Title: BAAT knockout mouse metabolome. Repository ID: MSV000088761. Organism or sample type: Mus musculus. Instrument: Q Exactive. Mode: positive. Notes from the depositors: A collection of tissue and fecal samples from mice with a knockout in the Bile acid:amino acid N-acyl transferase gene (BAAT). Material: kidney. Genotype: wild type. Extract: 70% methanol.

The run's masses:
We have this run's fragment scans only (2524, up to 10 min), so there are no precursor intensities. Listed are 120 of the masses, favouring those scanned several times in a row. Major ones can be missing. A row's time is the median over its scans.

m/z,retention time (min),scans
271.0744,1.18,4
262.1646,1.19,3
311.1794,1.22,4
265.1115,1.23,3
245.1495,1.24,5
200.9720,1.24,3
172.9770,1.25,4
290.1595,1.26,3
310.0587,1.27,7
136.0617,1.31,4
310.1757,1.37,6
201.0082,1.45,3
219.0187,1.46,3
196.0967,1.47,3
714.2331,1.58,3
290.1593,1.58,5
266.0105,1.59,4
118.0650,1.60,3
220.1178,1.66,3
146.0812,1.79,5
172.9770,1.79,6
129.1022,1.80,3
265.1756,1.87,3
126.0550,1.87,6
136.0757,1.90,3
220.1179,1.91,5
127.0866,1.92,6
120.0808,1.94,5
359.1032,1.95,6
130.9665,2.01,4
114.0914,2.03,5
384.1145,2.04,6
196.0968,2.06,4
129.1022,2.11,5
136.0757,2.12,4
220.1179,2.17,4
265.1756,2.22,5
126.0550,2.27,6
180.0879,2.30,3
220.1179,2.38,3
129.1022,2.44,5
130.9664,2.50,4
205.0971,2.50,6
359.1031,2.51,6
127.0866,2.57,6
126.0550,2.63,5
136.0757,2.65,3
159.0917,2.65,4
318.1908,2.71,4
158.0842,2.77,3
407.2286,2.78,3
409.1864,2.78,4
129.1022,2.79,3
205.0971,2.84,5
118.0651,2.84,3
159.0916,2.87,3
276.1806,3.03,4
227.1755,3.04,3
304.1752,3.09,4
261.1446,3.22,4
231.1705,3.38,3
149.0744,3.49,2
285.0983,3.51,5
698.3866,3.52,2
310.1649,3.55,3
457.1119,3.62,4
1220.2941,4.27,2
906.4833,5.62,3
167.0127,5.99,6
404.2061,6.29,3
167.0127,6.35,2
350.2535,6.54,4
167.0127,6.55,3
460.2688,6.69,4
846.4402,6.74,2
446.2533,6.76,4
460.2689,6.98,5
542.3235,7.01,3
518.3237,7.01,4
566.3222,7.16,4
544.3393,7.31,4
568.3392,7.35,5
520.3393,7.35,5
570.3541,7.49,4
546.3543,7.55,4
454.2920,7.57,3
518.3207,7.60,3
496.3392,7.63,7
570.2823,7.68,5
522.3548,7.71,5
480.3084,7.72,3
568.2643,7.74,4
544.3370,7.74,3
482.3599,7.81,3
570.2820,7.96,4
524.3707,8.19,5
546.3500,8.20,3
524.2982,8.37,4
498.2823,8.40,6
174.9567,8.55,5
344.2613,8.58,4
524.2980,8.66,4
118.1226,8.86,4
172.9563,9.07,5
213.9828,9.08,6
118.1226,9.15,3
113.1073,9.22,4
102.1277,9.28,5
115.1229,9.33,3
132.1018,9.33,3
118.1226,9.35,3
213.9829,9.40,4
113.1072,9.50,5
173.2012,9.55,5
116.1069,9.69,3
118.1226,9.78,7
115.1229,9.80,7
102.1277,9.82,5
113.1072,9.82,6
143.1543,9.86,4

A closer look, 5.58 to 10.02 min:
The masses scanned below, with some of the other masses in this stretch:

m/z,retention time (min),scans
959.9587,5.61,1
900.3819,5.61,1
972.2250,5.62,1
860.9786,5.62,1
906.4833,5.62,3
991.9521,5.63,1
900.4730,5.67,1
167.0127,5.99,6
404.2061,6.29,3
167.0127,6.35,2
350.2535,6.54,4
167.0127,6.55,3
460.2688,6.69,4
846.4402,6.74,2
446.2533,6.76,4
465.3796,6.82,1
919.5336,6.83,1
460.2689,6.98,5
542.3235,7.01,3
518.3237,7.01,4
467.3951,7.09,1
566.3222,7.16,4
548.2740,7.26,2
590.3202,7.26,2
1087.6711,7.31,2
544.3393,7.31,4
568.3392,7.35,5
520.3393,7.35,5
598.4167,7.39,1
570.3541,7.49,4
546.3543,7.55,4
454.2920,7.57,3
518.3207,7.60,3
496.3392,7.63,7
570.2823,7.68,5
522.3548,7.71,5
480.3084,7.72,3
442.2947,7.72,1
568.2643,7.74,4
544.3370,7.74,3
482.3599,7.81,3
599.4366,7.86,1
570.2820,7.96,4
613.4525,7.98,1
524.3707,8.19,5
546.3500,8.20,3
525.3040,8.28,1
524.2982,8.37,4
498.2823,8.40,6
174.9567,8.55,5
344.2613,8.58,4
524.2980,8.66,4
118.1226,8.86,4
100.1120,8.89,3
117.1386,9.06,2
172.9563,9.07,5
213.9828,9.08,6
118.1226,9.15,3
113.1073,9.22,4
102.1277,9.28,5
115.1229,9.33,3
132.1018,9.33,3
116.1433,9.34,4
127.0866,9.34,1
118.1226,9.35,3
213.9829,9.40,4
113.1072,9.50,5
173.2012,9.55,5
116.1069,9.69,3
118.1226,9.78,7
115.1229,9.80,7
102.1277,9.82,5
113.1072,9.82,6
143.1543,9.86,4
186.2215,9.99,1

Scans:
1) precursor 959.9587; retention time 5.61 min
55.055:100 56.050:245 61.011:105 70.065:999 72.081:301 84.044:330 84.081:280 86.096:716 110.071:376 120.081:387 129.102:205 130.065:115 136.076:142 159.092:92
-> Fragments with one fitting formula: 159.092 C10H11N2+, 136.076 C8H10NO+, 130.065 C9H8N+, 129.102 C6H13N2O+, 120.081 C8H10N+, 110.071 C5H8N3+, 86.096 C5H12N+, 84.081 C5H10N+, 84.044 C4H6NO+, 72.081 C4H10N+, 70.065 C4H8N+, 56.050 C3H6N+, 55.055 C4H7+. Commonly read as 120.081 (phenylalanine immonium), 110.071 (histidine immonium), 86.096 (leucine or isoleucine immonium), though other structures fit.

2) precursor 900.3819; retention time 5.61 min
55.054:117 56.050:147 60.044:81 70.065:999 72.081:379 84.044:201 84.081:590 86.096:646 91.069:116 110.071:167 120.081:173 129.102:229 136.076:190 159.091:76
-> Fragments with one fitting formula: 159.091 C10H11N2+, 136.076 C8H10NO+, 129.102 C6H13N2O+, 120.081 C8H10N+, 110.071 C5H8N3+, 86.096 C5H12N+, 84.081 C5H10N+, 84.044 C4H6NO+, 72.081 C4H10N+, 70.065 C4H8N+, 60.044 C2H6NO+, 56.050 C3H6N+, 55.054 C4H7+. Commonly read as 136.076 (tyrosine immonium), 120.081 (phenylalanine immonium), 110.071 (histidine immonium), though other structures fit.

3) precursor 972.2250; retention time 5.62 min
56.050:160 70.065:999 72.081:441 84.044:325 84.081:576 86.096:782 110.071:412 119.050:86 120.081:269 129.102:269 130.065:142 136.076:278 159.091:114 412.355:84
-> Fragments with one fitting formula: 159.091 C10H11N2+, 136.076 C8H10NO+, 130.065 C9H8N+, 129.102 C6H13N2O+, 120.081 C8H10N+, 110.071 C5H8N3+, 86.096 C5H12N+, 84.081 C5H10N+, 84.044 C4H6NO+, 72.081 C4H10N+, 70.065 C4H8N+, 56.050 C3H6N+. Commonly read as 136.076 (tyrosine immonium), 120.081 (phenylalanine immonium), 110.071 (histidine immonium), though other structures fit.

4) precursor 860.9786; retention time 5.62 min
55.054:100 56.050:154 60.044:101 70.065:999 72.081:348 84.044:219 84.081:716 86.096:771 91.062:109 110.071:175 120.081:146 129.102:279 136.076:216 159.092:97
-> Fragments with one fitting formula: 159.092 C10H11N2+, 136.076 C8H10NO+, 129.102 C6H13N2O+, 120.081 C8H10N+, 110.071 C5H8N3+, 86.096 C5H12N+, 84.081 C5H10N+, 84.044 C4H6NO+, 72.081 C4H10N+, 70.065 C4H8N+, 60.044 C2H6NO+, 56.050 C3H6N+, 55.054 C4H7+. Commonly read as 136.076 (tyrosine immonium), 110.071 (histidine immonium), 86.096 (leucine or isoleucine immonium), though other structures fit.

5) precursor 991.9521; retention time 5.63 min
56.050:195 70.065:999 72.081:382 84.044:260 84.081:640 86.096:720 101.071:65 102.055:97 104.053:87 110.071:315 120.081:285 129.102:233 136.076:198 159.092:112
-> Fragments with one fitting formula: 159.092 C10H11N2+, 136.076 C8H10NO+, 129.102 C6H13N2O+, 120.081 C8H10N+, 110.071 C5H8N3+, 102.055 C4H8NO2+, 101.071 C4H9N2O+, 86.096 C5H12N+, 84.081 C5H10N+, 84.044 C4H6NO+, 72.081 C4H10N+, 70.065 C4H8N+, 56.050 C3H6N+. Commonly read as 136.076 (tyrosine immonium), 120.081 (phenylalanine immonium), 110.071 (histidine immonium), though other structures fit.

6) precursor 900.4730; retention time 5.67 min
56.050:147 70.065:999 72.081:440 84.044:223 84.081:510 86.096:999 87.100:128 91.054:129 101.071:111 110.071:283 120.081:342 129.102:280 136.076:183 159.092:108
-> Fragments with one fitting formula: 159.092 C10H11N2+, 136.076 C8H10NO+, 129.102 C6H13N2O+, 120.081 C8H10N+, 110.071 C5H8N3+, 101.071 C4H9N2O+, 91.054 C7H7+, 86.096 C5H12N+, 84.081 C5H10N+, 84.044 C4H6NO+, 72.081 C4H10N+, 70.065 C4H8N+, 56.050 C3H6N+. Commonly read as 136.076 (tyrosine immonium), 120.081 (phenylalanine immonium), 110.071 (histidine immonium), though other structures fit.

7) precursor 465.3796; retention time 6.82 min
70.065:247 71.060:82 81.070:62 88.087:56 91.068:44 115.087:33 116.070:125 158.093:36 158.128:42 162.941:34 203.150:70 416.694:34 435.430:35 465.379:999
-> Likely formula C26H48N4O3 ([M+H]+, ion C26H49N4O3+). Class: Carboxylic acids and derivatives.
Peaks:
70.065 C4H8N+
71.060 C3H7N2+
81.070 C6H9+
88.087 C3H10N3+
115.087 C5H11N2O+
116.070 C5H10NO2+
158.093 C6H12N3O2+
158.128 C7H16N3O+
203.150 C8H19N4O2+
465.379 precursor

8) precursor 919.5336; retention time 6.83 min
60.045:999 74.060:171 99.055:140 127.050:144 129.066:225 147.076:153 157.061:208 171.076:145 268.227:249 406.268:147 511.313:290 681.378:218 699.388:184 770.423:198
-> Fragments with one fitting formula: 171.076 C7H11N2O3+, 157.061 C6H9N2O3+, 147.076 C5H11N2O3+, 129.066 C5H9N2O2+, 127.050 C5H7N2O2+, 99.055 C4H7N2O+, 74.060 C3H8NO+, 60.045 C2H6NO+.

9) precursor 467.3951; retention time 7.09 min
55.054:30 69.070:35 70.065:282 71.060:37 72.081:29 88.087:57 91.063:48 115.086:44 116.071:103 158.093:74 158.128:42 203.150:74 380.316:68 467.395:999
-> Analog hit: His-C18:0 | CCCCCCCCCCCCCCCCCC(=O)NC(Cc1ncc[nH]1)C(=O)O | [M+NH4]+ | delta +28.0313 | +C2H4. (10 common, 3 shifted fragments) So [M+NH4]+ of C26H47N3O3. The link is tentative.
Peaks:
55.054 C4H7+
69.070 C5H9+
70.065 C4H8N+
72.081 C4H10N+
88.087 C3H10N3+
115.086 C5H11N2O+
116.071 C5H10NO2+
158.093 C6H12N3O2+
158.128 C7H16N3O+
203.150 C8H19N4O2+
380.316 C23H42NO3+
467.395 precursor

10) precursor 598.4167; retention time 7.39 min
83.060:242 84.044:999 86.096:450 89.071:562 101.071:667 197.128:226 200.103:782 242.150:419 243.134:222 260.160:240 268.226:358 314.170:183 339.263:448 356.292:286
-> Likely formula C30H55N5O7 ([M+H]+, ion C30H56N5O7+). Class: Carboxylic acids and derivatives.
Peaks:
83.060 C4H7N2+
84.044 C4H6NO+
86.096 C5H12N+
89.071 C3H9N2O+
101.071 C4H9N2O+
197.128 C10H17N2O2+
200.103 C8H14N3O3+
242.150 C11H20N3O3+
243.134 C11H19N2O4+
260.160 C11H22N3O4+
268.226 C16H30NO2+
314.170 C14H24N3O5+
339.263 C19H35N2O3+

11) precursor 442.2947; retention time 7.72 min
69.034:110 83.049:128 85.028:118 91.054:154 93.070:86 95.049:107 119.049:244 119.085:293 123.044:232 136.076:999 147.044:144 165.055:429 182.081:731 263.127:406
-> Tentative: FA 18:3 amide of tyrosine (C27H39NO4, [M+H]+). (N-acyl amide).
Peaks:
91.054 C7H7+
93.070 C7H9+
95.049 C6H7O+
119.049 C8H7O+
119.085 C9H11+
123.044 C7H7O2+
136.076 C8H10NO+
147.044 C9H7O2+
165.055 C9H9O3+
182.081 C9H12NO3+

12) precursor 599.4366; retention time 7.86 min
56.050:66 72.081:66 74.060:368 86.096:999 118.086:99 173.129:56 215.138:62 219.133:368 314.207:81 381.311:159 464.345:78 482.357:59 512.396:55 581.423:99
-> Likely formula C31H58N4O7 ([M+H]+, ion C31H59N4O7+).
Peaks:
56.050 C3H6N+
72.081 C4H10N+
74.060 C3H8NO+
86.096 C5H12N+
118.086 C5H12NO2+
173.129 C8H17N2O2+
215.138 C10H19N2O3+
219.133 C9H19N2O4+
314.207 C15H28N3O4+
381.311 C22H41N2O3+
482.357 C26H48N3O5+
512.396 C29H54NO6+

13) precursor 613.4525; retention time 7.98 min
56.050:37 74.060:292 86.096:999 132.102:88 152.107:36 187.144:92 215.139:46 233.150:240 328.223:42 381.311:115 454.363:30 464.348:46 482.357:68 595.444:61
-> Likely formula C32H60N4O7 ([M+H]+, ion C32H61N4O7+).
Peaks:
74.060 C3H8NO+
86.096 C5H12N+
132.102 C6H14NO2+
187.144 C9H19N2O2+
215.139 C10H19N2O3+
233.150 C10H21N2O4+
328.223 C16H30N3O4+
381.311 C22H41N2O3+
464.348 C26H46N3O4+
482.357 C26H48N3O5+
595.444 C32H59N4O6+

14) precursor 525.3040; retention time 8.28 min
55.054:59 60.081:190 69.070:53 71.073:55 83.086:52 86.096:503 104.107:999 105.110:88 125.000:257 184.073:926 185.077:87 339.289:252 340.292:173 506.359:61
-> Fragments with one fitting formula: 104.107 C5H14NO+, 86.096 C5H12N+, 83.086 C6H11+, 69.070 C5H9+, 60.081 C3H10N+, 55.054 C4H7+. Commonly read as 104.107 (choline), though other structures fit.

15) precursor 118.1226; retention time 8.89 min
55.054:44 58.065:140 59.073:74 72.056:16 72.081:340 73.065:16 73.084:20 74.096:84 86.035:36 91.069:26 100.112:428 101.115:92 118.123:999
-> Likely formula C6H15NO ([M+H]+, ion C6H16NO+).
Possible structures for C6H15NO [M+H]+ (probability):
0.38 N,N-Diethylethanolamine, CCN(CC)CCO
0.07 3-(ethylamino)butan-2-ol, CCNC(C)C(C)O
0.55 not listed
Peaks:
55.054 C4H7+
58.065 C3H8N+
72.081 C4H10N+
74.096 C4H12N+
100.112 C6H14N+
118.123 precursor

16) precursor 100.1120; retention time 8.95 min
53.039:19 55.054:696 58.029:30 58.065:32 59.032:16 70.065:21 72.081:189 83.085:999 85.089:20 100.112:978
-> Composition C6H14N+; not identified further. Class: Organonitrogen compounds. May be an in-source fragment.
Peaks:
55.054 C4H7+
72.081 C4H10N+
83.085 C6H11+
100.112 precursor

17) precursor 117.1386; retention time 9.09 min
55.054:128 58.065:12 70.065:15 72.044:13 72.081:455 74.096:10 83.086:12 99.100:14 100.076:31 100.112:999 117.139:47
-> Likely formula C6H16N2 ([M+H]+, ion C6H17N2+). Class: Organonitrogen compounds.
Peaks:
55.054 C4H7+
72.081 C4H10N+
100.112 C6H14N+
117.139 precursor

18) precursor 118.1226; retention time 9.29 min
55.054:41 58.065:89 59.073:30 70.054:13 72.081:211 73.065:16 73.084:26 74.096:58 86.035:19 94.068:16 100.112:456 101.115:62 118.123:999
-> Likely formula C6H15NO ([M+H]+, ion C6H16NO+).
Possible structures for C6H15NO [M+H]+ (probability):
0.38 N,N-Diethylethanolamine, CCN(CC)CCO
0.07 3-(ethylamino)butan-2-ol, CCNC(C)C(C)O
0.55 not listed
Peaks:
55.054 C4H7+
58.065 C3H8N+
72.081 C4H10N+
74.096 C4H12N+
100.112 C6H14N+
118.123 precursor

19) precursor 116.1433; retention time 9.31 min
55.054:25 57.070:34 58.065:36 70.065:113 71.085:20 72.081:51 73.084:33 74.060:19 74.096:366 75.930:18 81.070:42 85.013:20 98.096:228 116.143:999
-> Likely formula C7H17N ([M+H]+, ion C7H18N+).
Possible structures for C7H17N [M+H]+ (probability):
0.10 N,N-diethylpropan-2-amine, CCN(CC)C(C)C
0.06 CCCN(CC)CC
0.84 not listed
Peaks:
55.054 C4H7+
57.070 C4H9+
58.065 C3H8N+
71.085 C5H11+
72.081 C4H10N+
74.096 C4H12N+
116.143 precursor

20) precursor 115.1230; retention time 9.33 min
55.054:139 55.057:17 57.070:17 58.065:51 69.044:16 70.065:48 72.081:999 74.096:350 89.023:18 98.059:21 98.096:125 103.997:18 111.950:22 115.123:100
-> Composition C6H15N2+; not identified further.
Peaks:
55.054 C4H7+
58.065 C3H8N+
70.065 C4H8N+
72.081 C4H10N+
74.096 C4H12N+
98.096 C6H12N+
115.123 precursor

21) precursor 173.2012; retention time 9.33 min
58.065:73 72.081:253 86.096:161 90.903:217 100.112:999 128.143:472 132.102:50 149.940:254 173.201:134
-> Likely formula C10H24N2 ([M+H]+, ion C10H25N2+). Class: Organonitrogen compounds.
Peaks:
58.065 C3H8N+
72.081 C4H10N+
86.096 C5H12N+
100.112 C6H14N+
128.143 C8H18N+
173.201 precursor

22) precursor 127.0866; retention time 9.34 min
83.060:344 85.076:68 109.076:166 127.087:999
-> Composition C6H11N2O+; not identified further.
Peaks:
83.060 C4H7N2+
85.076 C4H9N2+
109.076 C6H9N2+
127.087 precursor

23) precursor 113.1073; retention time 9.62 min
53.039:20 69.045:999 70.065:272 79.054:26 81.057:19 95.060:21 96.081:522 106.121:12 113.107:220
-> Likely formula C6H12N2 ([M+H]+, ion C6H13N2+).
Peaks:
69.045 C3H5N2+
70.065 C4H8N+
96.081 C6H10N+
113.107 precursor

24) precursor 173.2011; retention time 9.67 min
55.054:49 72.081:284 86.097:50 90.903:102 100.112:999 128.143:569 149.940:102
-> Likely formula C10H24N2 ([M+H]+, ion C10H25N2+). Class: Organonitrogen compounds.
Peaks:
55.054 C4H7+
72.081 C4H10N+
86.097 C5H12N+
100.112 C6H14N+
128.143 C8H18N+

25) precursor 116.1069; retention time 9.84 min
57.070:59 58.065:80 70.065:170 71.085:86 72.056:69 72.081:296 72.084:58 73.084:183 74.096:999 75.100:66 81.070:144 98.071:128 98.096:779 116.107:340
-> Composition C6H14NO+; not identified further. Class: Organooxygen compounds.
Peaks:
57.070 C4H9+
58.065 C3H8N+
70.065 C4H8N+
71.085 C5H11+
72.081 C4H10N+
74.096 C4H12N+
81.070 C6H9+
98.096 C6H12N+
116.107 precursor

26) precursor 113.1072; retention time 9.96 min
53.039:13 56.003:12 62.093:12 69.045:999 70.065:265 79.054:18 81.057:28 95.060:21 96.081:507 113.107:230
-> Likely formula C6H12N2 ([M+H]+, ion C6H13N2+).
Peaks:
69.045 C3H5N2+
70.065 C4H8N+
96.081 C6H10N+
113.107 precursor

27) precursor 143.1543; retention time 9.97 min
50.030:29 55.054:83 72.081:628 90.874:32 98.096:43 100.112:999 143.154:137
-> Composition C8H19N2+; not identified further.
Peaks:
55.054 C4H7+
72.081 C4H10N+
98.096 C6H12N+
100.112 C6H14N+
143.154 precursor

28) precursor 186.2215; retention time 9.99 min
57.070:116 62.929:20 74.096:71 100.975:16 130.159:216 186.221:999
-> Composition C12H28N+; not identified further.
Peaks:
57.070 C4H9+
74.096 C4H12N+
130.159 C8H20N+
186.221 precursor

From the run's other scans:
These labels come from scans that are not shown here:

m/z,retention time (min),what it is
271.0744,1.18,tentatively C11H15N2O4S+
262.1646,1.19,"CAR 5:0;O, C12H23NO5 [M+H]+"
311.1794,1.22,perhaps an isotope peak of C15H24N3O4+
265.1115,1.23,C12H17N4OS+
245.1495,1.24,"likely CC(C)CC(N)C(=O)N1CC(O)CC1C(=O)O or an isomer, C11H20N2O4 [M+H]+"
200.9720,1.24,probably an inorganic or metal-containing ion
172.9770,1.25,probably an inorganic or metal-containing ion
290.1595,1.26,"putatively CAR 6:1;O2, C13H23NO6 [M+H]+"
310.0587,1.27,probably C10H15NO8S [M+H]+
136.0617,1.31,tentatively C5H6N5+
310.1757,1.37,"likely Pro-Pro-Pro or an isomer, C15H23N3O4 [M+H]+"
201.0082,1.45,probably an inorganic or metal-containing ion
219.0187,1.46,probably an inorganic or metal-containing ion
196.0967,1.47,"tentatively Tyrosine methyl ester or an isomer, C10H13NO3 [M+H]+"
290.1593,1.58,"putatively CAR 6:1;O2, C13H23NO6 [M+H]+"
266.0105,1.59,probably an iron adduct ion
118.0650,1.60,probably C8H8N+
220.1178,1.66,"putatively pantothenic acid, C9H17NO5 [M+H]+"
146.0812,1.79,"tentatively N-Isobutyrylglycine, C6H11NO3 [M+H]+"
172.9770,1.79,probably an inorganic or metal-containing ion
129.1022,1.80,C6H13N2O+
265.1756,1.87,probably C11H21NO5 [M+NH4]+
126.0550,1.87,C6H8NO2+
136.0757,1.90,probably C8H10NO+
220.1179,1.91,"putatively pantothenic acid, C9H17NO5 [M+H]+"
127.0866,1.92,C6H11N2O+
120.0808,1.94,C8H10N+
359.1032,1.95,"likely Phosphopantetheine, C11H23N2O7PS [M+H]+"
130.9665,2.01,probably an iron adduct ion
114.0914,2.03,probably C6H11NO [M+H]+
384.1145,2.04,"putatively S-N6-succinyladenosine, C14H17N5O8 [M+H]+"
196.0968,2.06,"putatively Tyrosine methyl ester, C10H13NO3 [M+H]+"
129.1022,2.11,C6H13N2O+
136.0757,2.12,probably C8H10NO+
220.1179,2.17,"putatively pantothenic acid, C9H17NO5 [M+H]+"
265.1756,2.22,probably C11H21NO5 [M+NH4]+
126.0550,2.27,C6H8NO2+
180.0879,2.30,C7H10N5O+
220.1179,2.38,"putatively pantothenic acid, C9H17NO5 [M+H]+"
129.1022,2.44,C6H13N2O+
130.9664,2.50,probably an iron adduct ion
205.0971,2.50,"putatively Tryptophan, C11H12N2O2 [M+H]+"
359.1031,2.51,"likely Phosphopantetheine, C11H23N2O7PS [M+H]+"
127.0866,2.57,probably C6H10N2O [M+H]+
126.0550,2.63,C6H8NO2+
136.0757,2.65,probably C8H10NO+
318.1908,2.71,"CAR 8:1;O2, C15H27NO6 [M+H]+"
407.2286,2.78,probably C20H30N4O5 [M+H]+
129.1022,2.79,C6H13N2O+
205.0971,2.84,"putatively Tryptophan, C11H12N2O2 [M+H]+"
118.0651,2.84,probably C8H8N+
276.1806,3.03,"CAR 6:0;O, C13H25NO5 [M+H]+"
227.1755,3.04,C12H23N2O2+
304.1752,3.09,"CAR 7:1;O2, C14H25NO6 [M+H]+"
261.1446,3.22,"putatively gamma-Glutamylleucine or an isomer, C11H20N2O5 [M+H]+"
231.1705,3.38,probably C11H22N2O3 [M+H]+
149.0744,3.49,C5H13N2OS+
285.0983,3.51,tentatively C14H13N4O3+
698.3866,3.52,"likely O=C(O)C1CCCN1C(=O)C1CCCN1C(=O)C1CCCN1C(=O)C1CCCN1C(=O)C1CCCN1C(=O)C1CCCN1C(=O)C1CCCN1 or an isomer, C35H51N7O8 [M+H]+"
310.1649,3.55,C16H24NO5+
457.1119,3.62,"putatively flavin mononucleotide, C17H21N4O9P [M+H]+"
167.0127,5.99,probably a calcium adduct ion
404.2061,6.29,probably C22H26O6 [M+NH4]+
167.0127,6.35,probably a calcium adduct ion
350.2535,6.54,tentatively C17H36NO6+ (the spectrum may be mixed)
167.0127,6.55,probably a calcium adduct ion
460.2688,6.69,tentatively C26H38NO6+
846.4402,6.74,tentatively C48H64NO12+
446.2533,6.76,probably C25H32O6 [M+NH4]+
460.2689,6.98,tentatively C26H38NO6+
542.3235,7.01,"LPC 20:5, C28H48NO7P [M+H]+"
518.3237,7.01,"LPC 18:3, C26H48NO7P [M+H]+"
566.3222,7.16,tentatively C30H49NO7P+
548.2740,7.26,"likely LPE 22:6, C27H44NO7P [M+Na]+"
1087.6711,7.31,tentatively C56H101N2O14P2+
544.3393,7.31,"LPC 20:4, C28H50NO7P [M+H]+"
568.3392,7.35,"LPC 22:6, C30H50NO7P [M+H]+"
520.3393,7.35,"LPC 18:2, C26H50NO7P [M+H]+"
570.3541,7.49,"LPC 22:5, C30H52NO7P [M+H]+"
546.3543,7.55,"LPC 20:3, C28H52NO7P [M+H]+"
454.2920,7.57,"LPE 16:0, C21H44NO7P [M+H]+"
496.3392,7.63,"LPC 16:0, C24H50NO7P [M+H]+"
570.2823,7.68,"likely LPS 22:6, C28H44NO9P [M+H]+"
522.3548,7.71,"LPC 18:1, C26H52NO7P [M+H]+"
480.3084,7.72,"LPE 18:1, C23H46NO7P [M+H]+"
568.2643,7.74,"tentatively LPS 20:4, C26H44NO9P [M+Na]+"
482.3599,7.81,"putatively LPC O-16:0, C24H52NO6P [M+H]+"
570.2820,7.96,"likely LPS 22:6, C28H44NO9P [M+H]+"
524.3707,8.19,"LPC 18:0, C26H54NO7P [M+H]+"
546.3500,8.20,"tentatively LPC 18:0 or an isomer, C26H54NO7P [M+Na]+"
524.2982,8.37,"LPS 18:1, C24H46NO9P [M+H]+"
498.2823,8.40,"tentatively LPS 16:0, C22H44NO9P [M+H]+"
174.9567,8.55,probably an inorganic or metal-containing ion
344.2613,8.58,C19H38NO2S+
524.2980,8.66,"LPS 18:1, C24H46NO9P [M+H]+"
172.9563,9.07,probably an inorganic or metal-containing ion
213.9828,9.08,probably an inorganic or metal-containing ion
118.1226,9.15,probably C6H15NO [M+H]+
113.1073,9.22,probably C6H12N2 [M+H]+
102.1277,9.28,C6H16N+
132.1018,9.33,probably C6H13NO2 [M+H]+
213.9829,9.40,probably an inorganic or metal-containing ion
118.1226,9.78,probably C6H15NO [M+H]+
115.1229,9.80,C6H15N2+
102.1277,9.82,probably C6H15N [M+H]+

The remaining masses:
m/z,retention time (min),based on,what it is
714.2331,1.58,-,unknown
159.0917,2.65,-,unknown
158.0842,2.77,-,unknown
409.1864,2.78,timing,probably [2M+H]+ of the molecule that gives 205.0971 (putatively Tryptophan)
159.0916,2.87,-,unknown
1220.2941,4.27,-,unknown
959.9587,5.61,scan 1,unknown
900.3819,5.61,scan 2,unknown
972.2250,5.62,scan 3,unknown
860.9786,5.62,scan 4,unknown
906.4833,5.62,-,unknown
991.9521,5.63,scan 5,unknown
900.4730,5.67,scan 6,unknown
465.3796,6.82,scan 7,probably C26H48N4O3 [M+H]+
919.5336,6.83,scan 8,unknown
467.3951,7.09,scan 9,probably C26H47N3O3 [M+NH4]+
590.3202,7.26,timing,probably [M+Na]+ of the molecule that gives 568.3392 (LPC 22:6)
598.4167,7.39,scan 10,probably C30H55N5O7 [M+H]+
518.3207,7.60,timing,probably [M+Na]+ of the molecule that gives 496.3392 (LPC 16:0)
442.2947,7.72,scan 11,"tentatively FA 18:3 amide of tyrosine or an isomer, C27H39NO4 [M+H]+"
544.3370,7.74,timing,probably [M+Na]+ of the molecule that gives 522.3548 (LPC 18:1)
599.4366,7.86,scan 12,probably C31H58N4O7 [M+H]+
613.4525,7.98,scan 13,probably C32H60N4O7 [M+H]+
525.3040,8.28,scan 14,unknown
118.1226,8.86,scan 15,probably C6H15NO [M+H]+
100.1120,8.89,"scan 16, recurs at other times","C6H14N+ (perhaps background, or a peak's tail)"
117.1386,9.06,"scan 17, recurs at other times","probably C6H16N2 [M+H]+ (perhaps background, or a peak's tail)"
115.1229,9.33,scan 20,C6H15N2+
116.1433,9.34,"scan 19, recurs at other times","probably C7H17N [M+H]+ (perhaps background, or a peak's tail)"
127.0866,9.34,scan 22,C6H11N2O+
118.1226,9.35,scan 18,probably C6H15NO [M+H]+
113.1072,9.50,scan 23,probably C6H12N2 [M+H]+
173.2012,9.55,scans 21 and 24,probably C10H24N2 [M+H]+
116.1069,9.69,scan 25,C6H14NO+
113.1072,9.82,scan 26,probably C6H12N2 [M+H]+
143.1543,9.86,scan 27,C8H19N2+
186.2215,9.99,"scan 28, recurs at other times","C12H28N+ (perhaps background, or a peak's tail)"

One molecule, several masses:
- At 2.84 min, 2 masses probably come from one molecule, putatively Tryptophan (C11H12N2O2): 205.0971 [M+H]+ and 409.1864 [2M+H]+.
- At 7.35 min, 2 masses probably come from one molecule, LPC 22:6 (C30H50NO7P): 568.3392 [M+H]+ and 590.3202 [M+Na]+.
- At 7.63 min, 2 masses probably come from one molecule, LPC 16:0 (C24H50NO7P): 496.3392 [M+H]+ and 518.3207 [M+Na]+.
- At 7.71 min, 2 masses probably come from one molecule, LPC 18:1 (C26H52NO7P): 522.3548 [M+H]+ and 544.3370 [M+Na]+.